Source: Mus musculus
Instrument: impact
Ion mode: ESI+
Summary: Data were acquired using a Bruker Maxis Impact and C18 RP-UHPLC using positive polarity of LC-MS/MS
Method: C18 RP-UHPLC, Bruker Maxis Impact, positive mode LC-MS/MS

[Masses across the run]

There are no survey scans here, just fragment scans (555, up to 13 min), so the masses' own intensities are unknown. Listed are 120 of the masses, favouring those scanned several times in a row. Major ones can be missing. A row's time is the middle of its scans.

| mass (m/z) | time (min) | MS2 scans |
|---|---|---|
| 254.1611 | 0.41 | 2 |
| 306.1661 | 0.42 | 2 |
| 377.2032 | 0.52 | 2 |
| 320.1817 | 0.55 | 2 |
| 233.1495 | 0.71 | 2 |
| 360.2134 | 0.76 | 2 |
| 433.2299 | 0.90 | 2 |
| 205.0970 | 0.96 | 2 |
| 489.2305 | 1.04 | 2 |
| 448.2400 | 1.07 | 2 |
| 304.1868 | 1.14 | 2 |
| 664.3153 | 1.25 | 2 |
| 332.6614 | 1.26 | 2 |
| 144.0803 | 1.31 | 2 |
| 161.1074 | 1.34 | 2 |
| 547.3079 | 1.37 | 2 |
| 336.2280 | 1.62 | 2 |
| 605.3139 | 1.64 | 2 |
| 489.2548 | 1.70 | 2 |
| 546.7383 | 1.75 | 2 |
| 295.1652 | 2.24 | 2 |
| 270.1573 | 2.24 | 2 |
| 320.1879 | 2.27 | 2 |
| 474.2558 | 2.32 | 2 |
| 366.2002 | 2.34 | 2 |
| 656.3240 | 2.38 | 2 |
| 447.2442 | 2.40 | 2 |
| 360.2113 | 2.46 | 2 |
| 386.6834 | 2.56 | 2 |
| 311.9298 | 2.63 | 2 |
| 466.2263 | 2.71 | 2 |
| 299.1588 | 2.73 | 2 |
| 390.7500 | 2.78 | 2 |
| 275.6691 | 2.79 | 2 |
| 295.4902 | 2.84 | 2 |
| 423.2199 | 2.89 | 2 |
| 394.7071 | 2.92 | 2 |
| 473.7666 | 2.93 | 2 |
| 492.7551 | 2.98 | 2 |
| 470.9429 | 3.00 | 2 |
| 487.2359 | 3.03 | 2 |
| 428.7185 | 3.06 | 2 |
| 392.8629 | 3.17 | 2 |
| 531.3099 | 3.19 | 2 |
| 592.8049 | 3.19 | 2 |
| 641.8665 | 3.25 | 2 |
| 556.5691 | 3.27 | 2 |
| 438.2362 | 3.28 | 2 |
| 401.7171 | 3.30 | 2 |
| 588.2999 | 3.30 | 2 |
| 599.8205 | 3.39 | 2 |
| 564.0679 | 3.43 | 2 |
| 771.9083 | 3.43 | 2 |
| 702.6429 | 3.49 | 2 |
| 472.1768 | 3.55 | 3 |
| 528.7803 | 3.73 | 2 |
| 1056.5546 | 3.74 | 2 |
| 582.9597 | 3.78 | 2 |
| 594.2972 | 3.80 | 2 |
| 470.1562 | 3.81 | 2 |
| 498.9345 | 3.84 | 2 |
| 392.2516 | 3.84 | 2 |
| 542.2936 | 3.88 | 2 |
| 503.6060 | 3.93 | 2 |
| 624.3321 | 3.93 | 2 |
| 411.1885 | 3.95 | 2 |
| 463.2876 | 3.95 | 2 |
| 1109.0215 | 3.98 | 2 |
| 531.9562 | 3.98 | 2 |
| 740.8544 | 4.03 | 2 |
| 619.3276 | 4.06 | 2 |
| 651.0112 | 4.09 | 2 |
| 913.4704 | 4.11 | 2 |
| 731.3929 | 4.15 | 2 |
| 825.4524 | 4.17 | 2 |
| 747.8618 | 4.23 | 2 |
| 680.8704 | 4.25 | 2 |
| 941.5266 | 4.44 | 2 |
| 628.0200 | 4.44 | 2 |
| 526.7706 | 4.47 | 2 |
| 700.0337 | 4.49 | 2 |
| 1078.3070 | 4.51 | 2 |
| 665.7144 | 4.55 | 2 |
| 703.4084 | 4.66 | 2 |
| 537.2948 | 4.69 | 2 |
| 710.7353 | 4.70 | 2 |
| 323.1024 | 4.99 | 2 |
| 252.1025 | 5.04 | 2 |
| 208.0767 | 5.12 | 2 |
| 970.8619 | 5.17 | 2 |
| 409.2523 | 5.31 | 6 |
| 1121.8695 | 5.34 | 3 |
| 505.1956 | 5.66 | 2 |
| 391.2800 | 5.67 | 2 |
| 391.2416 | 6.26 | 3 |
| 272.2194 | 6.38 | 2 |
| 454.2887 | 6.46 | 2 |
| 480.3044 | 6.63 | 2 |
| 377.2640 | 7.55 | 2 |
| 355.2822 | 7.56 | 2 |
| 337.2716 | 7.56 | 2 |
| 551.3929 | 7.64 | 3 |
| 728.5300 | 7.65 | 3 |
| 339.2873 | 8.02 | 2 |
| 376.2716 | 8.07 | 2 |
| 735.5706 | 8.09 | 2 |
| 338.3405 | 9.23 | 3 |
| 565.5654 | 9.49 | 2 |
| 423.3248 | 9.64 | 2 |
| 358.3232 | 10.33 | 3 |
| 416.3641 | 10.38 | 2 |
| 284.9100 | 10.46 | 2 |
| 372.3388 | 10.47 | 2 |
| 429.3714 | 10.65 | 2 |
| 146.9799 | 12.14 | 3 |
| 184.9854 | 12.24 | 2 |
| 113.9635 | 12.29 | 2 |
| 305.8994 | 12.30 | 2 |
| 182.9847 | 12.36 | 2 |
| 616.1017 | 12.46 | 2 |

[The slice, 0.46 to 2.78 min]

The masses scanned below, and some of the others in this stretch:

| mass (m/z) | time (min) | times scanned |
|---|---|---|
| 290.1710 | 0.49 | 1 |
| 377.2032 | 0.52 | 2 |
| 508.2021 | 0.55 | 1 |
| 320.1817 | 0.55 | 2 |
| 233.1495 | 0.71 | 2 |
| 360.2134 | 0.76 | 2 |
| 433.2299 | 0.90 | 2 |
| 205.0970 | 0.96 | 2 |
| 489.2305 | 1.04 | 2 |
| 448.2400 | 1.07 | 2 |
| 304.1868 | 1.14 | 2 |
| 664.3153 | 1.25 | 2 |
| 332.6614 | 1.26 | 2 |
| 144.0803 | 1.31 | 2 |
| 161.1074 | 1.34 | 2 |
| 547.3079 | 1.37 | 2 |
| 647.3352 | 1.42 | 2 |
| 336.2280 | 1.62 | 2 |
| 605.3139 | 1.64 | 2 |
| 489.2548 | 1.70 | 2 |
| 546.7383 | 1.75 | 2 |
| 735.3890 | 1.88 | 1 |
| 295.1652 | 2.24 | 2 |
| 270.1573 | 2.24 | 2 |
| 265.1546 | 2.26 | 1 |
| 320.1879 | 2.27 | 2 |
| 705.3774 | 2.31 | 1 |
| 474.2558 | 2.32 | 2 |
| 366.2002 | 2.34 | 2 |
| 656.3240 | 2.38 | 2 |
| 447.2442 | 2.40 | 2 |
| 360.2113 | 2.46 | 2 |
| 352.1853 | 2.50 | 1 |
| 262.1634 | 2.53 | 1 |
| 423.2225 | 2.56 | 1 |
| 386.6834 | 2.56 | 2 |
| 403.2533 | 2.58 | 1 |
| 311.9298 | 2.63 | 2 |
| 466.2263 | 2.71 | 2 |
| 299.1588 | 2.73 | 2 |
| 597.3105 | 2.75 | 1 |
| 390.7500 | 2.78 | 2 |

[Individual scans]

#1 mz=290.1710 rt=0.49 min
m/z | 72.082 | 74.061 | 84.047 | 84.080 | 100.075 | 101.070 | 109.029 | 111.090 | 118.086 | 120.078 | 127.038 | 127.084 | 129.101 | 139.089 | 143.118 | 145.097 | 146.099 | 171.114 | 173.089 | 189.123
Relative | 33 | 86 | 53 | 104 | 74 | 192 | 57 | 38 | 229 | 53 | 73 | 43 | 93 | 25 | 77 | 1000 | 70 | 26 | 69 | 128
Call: Tentatively Thr-Ala-Val, CC(NC(=O)C(N)C(C)O)C(=O)NC(C(=O)O)C(C)C or a related isomer (C12H23N3O5, [M+H]+). Class: Carboxylic acids and derivatives.
Peaks: 189.123 = C8H17N2O3+; 145.097 = C6H13N2O2+; 143.118 = C7H15N2O+; 129.101 = C6H13N2O+; 127.084 = C6H11N2O+; 127.038 = C6H7O3+; 118.086 = C5H12NO2+; 109.029 = C6H5O2+; 101.070 = C4H9N2O+; 100.075 = C5H10NO+; 84.080 = C5H10N+; 74.061 = C3H8NO+

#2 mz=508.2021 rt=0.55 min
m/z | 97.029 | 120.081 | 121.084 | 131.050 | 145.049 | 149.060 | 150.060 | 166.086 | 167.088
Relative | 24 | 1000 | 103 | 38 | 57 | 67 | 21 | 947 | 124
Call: Tentative composition C21H34NO13+. This ion alone may not settle the call.
Peaks: 166.086 = C9H12NO2+; 149.060 = C9H9O2+; 145.049 = C6H9O4+; 120.081 = C8H10N+

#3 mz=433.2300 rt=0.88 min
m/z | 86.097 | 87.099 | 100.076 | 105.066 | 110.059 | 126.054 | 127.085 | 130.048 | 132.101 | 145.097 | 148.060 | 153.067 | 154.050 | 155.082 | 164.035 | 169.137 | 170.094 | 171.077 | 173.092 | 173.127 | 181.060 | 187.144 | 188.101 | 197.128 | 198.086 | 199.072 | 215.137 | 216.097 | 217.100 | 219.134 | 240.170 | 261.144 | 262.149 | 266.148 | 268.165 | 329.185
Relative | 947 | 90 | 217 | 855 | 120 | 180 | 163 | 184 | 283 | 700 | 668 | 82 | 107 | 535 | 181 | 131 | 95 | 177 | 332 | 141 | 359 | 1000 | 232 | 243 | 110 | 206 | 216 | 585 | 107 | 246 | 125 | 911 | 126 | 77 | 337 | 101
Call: Likely formula C18H32N4O8 ([M+H]+, ion C18H33N4O8+). Class: Polypeptides.
Peaks: 268.165 = C13H22N3O3+; 266.148 = C13H20N3O3+; 240.170 = C12H22N3O2+; 219.134 = C9H19N2O4+; 216.097 = C8H14N3O4+; 215.137 = C10H19N2O3+; 199.072 = C8H11N2O4+; 198.086 = C8H12N3O3+; 197.128 = C10H17N2O2+; 188.101 = C7H14N3O3+; 187.144 = C9H19N2O2+; 181.060 = C8H9N2O3+; 173.127 = C8H17N2O2+; 173.092 = C7H13N2O3+; 171.077 = C7H11N2O3+; 170.094 = C12H12N+; 164.035 = C8H6NO3+; 155.082 = C7H11N2O2+; 154.050 = C7H8NO3+; 153.067 = C7H9N2O2+; 148.060 = C5H10NO4+; 145.097 = C6H13N2O2+; 132.101 = C6H14NO2+; 127.085 = C6H11N2O+; 126.054 = C6H8NO2+; 110.059 = C6H8NO+; 105.066 = C3H9N2O2+; 100.076 = C5H10NO+; 86.097 = C5H12N+
Ranked candidates for C18H32N4O8 [M+H]+: CC(C)CC(NC(=O)C(NC(=O)C(C)N)C(C)O)C(=O)NC(CCC(=O)O)C(=O)O (in silico) 14%; not listed 86%

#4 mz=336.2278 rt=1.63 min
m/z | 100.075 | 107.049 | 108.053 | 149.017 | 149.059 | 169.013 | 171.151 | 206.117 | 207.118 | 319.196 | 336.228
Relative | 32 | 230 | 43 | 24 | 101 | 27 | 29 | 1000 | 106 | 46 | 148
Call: Likely formula C18H29N3O3 ([M+H]+, ion C18H30N3O3+). Class: Phenols. A better scan would help confirm this.
Peaks: 336.228 = precursor; 206.117 = C12H16NO2+; 149.059 = C9H9O2+; 107.049 = C7H7O+
Ranked candidates for C18H29N3O3 [M+H]+: CC(=O)NCCCCNCCCNC(=O)CCc1ccc(O)cc1 (in silico) 20%; not listed 80%

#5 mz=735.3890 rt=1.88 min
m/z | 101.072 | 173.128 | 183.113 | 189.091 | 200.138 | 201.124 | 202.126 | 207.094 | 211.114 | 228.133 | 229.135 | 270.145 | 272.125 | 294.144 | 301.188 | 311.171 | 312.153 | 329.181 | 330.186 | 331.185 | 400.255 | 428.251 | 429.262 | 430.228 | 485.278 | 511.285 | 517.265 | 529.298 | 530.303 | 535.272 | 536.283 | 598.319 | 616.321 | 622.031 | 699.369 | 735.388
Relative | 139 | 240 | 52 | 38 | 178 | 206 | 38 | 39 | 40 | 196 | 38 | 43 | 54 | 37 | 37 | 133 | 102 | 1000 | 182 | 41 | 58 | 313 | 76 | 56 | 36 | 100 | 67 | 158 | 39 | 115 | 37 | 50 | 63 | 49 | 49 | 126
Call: Tentative composition C30H55N8O13+.
Peaks: 735.388 = precursor; 699.369 = C30H51N8O11+; 228.133 = C10H18N3O3+; 200.138 = C9H18N3O2+; 183.113 = C9H15N2O2+; 173.128 = C8H17N2O2+; 101.072 = C4H9N2O+

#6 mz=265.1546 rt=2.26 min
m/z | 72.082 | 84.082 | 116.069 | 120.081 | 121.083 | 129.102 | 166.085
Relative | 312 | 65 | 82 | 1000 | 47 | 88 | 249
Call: Likely formula C14H20N2O3 ([M+H]+, ion C14H21N2O3+). Class: Carboxylic acids and derivatives.
Peaks: 166.085 = C9H12NO2+; 129.102 = C6H13N2O+; 120.081 = C8H10N+; 116.069 = C5H10NO2+; 84.082 = C5H10N+; 72.082 = C4H10N+
Ranked candidates for C14H20N2O3 [M+H]+: Valylphenylalanine, CC(C)C(N)C(=O)NC(Cc1ccccc1)C(=O)O 10%; not listed 90%

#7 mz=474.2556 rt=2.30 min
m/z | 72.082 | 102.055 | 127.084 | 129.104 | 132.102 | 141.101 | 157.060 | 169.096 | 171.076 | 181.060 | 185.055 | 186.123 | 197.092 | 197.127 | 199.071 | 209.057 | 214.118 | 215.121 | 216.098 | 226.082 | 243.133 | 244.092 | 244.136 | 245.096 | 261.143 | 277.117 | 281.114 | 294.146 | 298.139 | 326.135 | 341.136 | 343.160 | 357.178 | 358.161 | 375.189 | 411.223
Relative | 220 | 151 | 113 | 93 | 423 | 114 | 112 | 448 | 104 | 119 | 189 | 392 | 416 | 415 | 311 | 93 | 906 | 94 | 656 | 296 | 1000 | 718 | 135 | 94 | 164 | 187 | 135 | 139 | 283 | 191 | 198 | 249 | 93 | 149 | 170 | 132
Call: Likely formula C20H35N5O8 ([M+H]+, ion C20H36N5O8+). A better scan would help confirm this.
Peaks: 411.223 = C19H31N4O6+; 358.161 = C15H24N3O7+; 261.143 = C11H21N2O5+; 244.092 = C9H14N3O5+; 243.133 = C11H19N2O4+; 226.082 = C9H12N3O4+; 216.098 = C8H14N3O4+; 214.118 = C9H16N3O3+; 199.071 = C8H11N2O4+; 197.127 = C10H17N2O2+; 197.092 = C9H13N2O3+; 186.123 = C8H16N3O2+; 185.055 = C7H9N2O4+; 181.060 = C8H9N2O3+; 171.076 = C7H11N2O3+; 169.096 = C8H13N2O2+; 157.060 = C6H9N2O3+; 141.101 = C7H13N2O+; 132.102 = C6H14NO2+; 102.055 = C4H8NO2+; 72.082 = C4H10N+
Ranked candidates for C20H35N5O8 [M+H]+: CC(C)CC(NC(=O)C(CCC(=O)O)NC(=O)C(CC(N)=O)NC(=O)C(N)C(C)C)C(=O)O (in silico) 10%; CCC(C)C(NC(=O)C(CCC(=O)O)NC(=O)C(CC(N)=O)NC(=O)C(N)C(C)C)C(=O)O (in silico) 4%; not listed 86%

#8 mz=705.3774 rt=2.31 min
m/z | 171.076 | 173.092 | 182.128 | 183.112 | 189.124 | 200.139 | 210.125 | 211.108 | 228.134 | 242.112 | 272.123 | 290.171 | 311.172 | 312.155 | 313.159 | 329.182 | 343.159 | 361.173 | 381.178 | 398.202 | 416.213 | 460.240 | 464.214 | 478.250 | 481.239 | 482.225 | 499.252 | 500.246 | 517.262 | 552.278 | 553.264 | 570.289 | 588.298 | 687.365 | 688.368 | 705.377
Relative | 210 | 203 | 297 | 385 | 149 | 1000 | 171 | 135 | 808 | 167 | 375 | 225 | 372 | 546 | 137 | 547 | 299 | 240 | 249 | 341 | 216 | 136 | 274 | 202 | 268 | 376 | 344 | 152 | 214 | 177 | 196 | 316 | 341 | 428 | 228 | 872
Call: Likely formula C29H52N8O12 ([M+H]+, ion C29H53N8O12+).
Peaks: 705.377 = precursor; 687.365 = C29H51N8O11+; 228.134 = C10H18N3O3+; 211.108 = C10H15N2O3+; 200.139 = C9H18N3O2+; 189.124 = C8H17N2O3+; 183.112 = C9H15N2O2+; 182.128 = C9H16N3O+; 173.092 = C7H13N2O3+; 171.076 = C7H11N2O3+

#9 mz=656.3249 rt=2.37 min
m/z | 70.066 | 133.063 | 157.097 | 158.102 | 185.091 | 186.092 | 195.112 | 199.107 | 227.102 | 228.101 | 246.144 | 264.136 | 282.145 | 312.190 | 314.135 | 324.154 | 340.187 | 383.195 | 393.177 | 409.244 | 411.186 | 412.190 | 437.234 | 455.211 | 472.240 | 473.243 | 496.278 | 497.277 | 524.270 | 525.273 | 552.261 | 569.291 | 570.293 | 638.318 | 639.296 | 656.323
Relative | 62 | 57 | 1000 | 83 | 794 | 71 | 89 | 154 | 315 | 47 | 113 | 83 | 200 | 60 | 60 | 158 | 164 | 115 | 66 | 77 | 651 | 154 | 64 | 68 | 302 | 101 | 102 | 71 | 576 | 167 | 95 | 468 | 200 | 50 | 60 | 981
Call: Tentatively CCC(C)C(NC(=O)C(CCC(=O)O)NC(=O)C1CCCN1C(=O)C1CCCN1C(=O)C(N)CO)C(=O)NC(CC(N)=O)C(=O)O or a related isomer (C28H45N7O11, [M+H]+). Class: Polypeptides.
Peaks: 656.323 = precursor; 639.296 = C28H43N6O11+; 638.318 = C28H44N7O10+; 569.291 = C25H41N6O9+; 199.107 = C9H15N2O3+; 195.112 = C10H15N2O2+; 185.091 = C8H13N2O3+; 157.097 = C7H13N2O2+; 70.066 = C4H8N+
Ranked candidates for C28H45N7O11 [M+H]+: CCC(C)C(NC(=O)C(CCC(=O)O)NC(=O)C1CCCN1C(=O)C1CCCN1C(=O)C(N)CO)C(=O)NC(CC(N)=O)C(=O)O 28%; not listed 72%

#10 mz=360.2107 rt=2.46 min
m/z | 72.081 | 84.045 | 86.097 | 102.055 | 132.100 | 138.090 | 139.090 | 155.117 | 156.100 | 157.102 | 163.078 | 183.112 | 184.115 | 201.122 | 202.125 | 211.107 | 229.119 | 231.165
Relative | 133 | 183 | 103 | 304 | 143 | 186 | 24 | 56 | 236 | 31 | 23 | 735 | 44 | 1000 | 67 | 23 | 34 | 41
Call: Likely formula C16H29N3O6 ([M+H]+, ion C16H30N3O6+). A better scan would help confirm this.
Peaks: 201.122 = C9H17N2O3+; 183.112 = C9H15N2O2+; 156.100 = C8H14NO2+; 155.117 = C8H15N2O+; 138.090 = C8H12NO+; 132.100 = C6H14NO2+; 102.055 = C4H8NO2+; 86.097 = C5H12N+; 84.045 = C4H6NO+; 72.081 = C4H10N+

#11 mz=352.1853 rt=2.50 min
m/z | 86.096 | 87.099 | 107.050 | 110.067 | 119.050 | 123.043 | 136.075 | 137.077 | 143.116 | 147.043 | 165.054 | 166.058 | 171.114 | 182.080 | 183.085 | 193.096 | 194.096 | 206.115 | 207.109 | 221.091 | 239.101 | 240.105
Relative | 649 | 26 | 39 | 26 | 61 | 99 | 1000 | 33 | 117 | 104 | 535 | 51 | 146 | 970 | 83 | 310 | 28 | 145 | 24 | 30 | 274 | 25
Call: Tentatively Leu-Gly-Tyr, CC(C)CC(N)C(=O)NCC(=O)NC(Cc1ccc(O)cc1)C(=O)O or a related isomer (C17H25N3O5, [M+H]+).
Peaks: 239.101 = C11H15N2O4+; 193.096 = C10H13N2O2+; 182.080 = C9H12NO3+; 171.114 = C8H15N2O2+; 165.054 = C9H9O3+; 147.043 = C9H7O2+; 143.116 = C7H15N2O+; 136.075 = C8H10NO+; 123.043 = C7H7O2+; 119.050 = C8H7O+; 86.096 = C5H12N+

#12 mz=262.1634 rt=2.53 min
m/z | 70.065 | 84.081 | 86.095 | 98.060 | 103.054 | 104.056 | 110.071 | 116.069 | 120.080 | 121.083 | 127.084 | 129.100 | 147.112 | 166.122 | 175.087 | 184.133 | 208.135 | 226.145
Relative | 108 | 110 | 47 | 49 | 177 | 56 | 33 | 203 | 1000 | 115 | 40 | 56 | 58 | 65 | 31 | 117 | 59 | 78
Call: Likely formula C12H23NO5 ([M+H]+, ion C12H24NO5+). A better scan would help confirm this.
Peaks: 226.145 = C12H20NO3+; 184.133 = C10H18NO2+; 166.122 = C10H16NO+; 120.080 = C8H10N+; 116.069 = C5H10NO2+; 103.054 = C8H7+; 98.060 = C5H8NO+; 86.095 = C5H12N+; 84.081 = C5H10N+; 70.065 = C4H8N+

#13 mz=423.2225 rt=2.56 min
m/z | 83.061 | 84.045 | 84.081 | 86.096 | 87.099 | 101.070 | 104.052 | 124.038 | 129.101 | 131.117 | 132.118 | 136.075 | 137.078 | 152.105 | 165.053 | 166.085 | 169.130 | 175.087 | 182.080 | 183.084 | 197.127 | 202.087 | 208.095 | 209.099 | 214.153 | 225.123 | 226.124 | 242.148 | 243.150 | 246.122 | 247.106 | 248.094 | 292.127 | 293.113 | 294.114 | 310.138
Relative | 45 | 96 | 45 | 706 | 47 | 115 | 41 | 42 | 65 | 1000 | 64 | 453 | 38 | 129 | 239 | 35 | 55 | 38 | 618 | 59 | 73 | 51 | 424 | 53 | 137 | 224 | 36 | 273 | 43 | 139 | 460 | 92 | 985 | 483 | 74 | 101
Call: Tentatively Leu-Gln-Tyr, CC(C)CC(N)C(=O)NC(CCC(N)=O)C(=O)NC(Cc1ccc(O)cc1)C(=O)O or a related isomer (C20H30N4O6, [M+H]+). Class: Polypeptides.
Peaks: 310.138 = C14H20N3O5+; 292.127 = C14H18N3O4+; 247.106 = C13H15N2O3+; 246.122 = C13H16N3O2+; 242.148 = C11H20N3O3+; 225.123 = C11H17N2O3+; 214.153 = C10H20N3O2+; 208.095 = C11H14NO3+; 202.087 = C12H12NO2+; 197.127 = C10H17N2O2+; 182.080 = C9H12NO3+; 165.053 = C9H9O3+; 136.075 = C8H10NO+; 131.117 = C6H15N2O+; 129.101 = C6H13N2O+; 124.038 = C6H6NO2+; 101.070 = C4H9N2O+; 86.096 = C5H12N+; 84.081 = C5H10N+; 84.045 = C4H6NO+; 83.061 = C4H7N2+
Ranked candidates for C20H30N4O6 [M+H]+: Leu-Gln-Tyr, CC(C)CC(N)C(=O)NC(CCC(N)=O)C(=O)NC(Cc1ccc(O)cc1)C(=O)O 41%; Ile-Gln-Tyr, CCC(C)C(N)C(=O)NC(CCC(N)=O)C(=O)NC(Cc1ccc(O)cc1)C(=O)O 16%; not listed 43%

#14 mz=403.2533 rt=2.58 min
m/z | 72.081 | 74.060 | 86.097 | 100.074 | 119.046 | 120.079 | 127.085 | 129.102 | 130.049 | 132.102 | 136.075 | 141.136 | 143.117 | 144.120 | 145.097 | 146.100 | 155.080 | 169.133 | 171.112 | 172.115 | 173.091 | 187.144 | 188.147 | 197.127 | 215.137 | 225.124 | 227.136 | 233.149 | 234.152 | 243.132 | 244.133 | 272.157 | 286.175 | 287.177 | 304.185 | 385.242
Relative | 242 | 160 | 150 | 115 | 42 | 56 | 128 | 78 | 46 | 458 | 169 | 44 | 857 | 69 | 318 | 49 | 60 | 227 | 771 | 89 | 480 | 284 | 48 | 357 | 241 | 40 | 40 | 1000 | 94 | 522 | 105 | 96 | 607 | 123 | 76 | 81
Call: Likely formula C18H34N4O6 ([M+H]+, ion C18H35N4O6+). A better scan would help confirm this.
Peaks: 385.242 = C18H33N4O5+; 304.185 = C13H26N3O5+; 286.175 = C13H24N3O4+; 272.157 = C12H22N3O4+; 243.132 = C11H19N2O4+; 233.149 = C10H21N2O4+; 215.137 = C10H19N2O3+; 197.127 = C10H17N2O2+; 187.144 = C9H19N2O2+; 173.091 = C7H13N2O3+; 171.112 = C8H15N2O2+; 169.133 = C9H17N2O+; 155.080 = C7H11N2O2+; 145.097 = C6H13N2O2+; 143.117 = C7H15N2O+; 136.075 = C8H10NO+; 132.102 = C6H14NO2+; 130.049 = C5H8NO3+; 129.102 = C6H13N2O+; 127.085 = C6H11N2O+; 120.079 = C8H10N+; 119.046 = C3H7N2O3+; 100.074 = C5H10NO+; 86.097 = C5H12N+; 74.060 = C3H8NO+; 72.081 = C4H10N+

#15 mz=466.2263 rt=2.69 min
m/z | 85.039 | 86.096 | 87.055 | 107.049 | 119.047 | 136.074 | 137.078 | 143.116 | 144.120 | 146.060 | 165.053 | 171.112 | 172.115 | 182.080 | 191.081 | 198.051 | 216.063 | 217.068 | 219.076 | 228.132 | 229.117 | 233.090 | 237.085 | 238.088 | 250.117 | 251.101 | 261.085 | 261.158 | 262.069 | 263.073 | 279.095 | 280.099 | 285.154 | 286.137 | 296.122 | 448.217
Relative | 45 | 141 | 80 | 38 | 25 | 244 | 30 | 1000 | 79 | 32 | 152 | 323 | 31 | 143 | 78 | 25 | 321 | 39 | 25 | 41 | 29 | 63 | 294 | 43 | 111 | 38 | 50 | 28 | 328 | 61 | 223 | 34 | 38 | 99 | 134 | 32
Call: Likely formula C21H31N5O7 ([M+H]+, ion C21H32N5O7+). Class: Polypeptides. A better scan would help confirm this.
Peaks: 250.117 = C12H16N3O3+; 237.085 = C11H13N2O4+; 233.090 = C12H13N2O3+; 216.063 = C12H10NO3+; 191.081 = C10H11N2O2+; 182.080 = C9H12NO3+; 171.112 = C8H15N2O2+; 165.053 = C9H9O3+; 143.116 = C7H15N2O+; 136.074 = C8H10NO+; 87.055 = C3H7N2O+; 86.096 = C5H12N+; 85.039 = C3H5N2O+
Ranked candidates for C21H31N5O7 [M+H]+: CC(C)CC(NC(=O)CN)C(=O)NC(CC(N)=O)C(=O)NC(Cc1ccc(O)cc1)C(=O)O (in silico) 14%; CCC(C)C(NC(=O)CN)C(=O)NC(CC(N)=O)C(=O)NC(Cc1ccc(O)cc1)C(=O)O (in silico) 3%; not listed 83%

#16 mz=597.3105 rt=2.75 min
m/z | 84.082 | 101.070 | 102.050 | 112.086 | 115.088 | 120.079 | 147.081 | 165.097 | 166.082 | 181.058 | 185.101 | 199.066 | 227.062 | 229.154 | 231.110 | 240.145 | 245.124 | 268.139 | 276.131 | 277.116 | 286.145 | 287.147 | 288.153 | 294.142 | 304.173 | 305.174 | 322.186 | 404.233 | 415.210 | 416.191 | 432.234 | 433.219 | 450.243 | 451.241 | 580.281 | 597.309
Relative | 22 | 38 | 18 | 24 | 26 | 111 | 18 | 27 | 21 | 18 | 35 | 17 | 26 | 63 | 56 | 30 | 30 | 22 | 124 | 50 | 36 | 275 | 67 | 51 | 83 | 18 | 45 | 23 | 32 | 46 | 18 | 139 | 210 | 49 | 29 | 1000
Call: Likely formula C29H40N8O6 ([M+H]+, ion C29H41N8O6+). Class: Polypeptides. A better scan would help confirm this.
Peaks: 597.309 = precursor; 580.281 = C29H38N7O6+; 404.233 = C25H30N3O2+; 322.186 = C15H24N5O3+; 268.139 = C11H18N5O3+; 165.097 = C4H13N4O3+; 147.081 = C10H11O+; 120.079 = C8H10N+; 112.086 = C5H10N3+; 101.070 = C4H9N2O+
Ranked candidates for C29H40N8O6 [M+H]+: N=C(N)NCCCC(NC(=O)C(N)Cc1ccccc1)C(=O)NC(CCC(N)=O)C(=O)NC(Cc1ccccc1)C(=O)O (in silico) 19%; not listed 81%

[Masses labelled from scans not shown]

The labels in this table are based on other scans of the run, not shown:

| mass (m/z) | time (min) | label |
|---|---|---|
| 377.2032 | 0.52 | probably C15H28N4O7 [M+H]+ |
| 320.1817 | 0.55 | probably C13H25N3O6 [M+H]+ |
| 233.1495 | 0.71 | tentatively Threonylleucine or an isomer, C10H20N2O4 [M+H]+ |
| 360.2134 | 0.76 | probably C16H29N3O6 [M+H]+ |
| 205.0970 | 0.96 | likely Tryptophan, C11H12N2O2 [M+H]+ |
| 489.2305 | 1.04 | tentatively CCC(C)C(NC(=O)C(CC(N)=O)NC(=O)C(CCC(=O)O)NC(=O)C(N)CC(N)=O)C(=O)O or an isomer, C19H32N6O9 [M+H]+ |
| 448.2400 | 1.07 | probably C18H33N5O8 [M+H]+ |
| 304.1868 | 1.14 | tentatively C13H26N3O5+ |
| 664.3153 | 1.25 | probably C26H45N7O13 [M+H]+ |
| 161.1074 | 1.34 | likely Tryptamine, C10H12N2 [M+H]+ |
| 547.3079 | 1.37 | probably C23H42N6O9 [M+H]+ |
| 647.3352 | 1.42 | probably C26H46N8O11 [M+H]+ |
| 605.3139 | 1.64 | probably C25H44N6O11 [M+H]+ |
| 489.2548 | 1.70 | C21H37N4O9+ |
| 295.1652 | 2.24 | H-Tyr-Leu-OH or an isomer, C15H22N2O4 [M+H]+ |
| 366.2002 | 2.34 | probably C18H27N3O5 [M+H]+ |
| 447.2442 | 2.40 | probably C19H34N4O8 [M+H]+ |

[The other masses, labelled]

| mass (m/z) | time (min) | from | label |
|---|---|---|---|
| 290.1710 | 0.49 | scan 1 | tentatively Thr-Ala-Val or an isomer, C12H23N3O5 [M+H]+ |
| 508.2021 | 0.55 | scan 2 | tentatively C21H34NO13+ |
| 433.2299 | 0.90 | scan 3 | probably C18H32N4O8 [M+H]+ |
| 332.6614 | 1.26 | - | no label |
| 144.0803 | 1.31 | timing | probably [M+H-NH3]+ of the molecule that gives 161.1074 (likely Tryptamine) |
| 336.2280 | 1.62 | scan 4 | probably C18H29N3O3 [M+H]+ |
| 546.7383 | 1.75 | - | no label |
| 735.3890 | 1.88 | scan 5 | tentatively C30H55N8O13+ |
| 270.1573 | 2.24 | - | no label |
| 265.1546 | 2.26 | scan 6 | probably C14H20N2O3 [M+H]+ |
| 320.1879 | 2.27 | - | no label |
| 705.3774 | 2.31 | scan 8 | probably C29H52N8O12 [M+H]+ |
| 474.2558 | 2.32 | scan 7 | probably C20H35N5O8 [M+H]+ |
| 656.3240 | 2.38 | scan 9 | tentatively CCC(C)C(NC(=O)C(CCC(=O)O)NC(=O)C1CCCN1C(=O)C1CCCN1C(=O)C(N)CO)C(=O)NC(CC(N)=O)C(=O)O or an isomer, C28H45N7O11 [M+H]+ |
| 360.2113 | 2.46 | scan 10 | probably C16H29N3O6 [M+H]+ |
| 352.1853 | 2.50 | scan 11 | tentatively Leu-Gly-Tyr or an isomer, C17H25N3O5 [M+H]+ |
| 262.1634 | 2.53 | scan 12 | probably C12H23NO5 [M+H]+ |
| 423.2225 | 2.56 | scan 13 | tentatively Leu-Gln-Tyr or an isomer, C20H30N4O6 [M+H]+ |
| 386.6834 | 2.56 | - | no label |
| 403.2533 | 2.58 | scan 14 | probably C18H34N4O6 [M+H]+ |
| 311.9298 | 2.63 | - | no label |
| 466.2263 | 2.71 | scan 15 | probably C21H31N5O7 [M+H]+ |
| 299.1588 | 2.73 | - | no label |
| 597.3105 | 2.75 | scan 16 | probably C29H40N8O6 [M+H]+ |
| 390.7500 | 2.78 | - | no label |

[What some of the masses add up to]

- At 1.34 min, 2 masses probably come from one molecule, likely Tryptamine (C10H12N2): 161.1074 [M+H]+ and 144.0803 [M+H-NH3]+.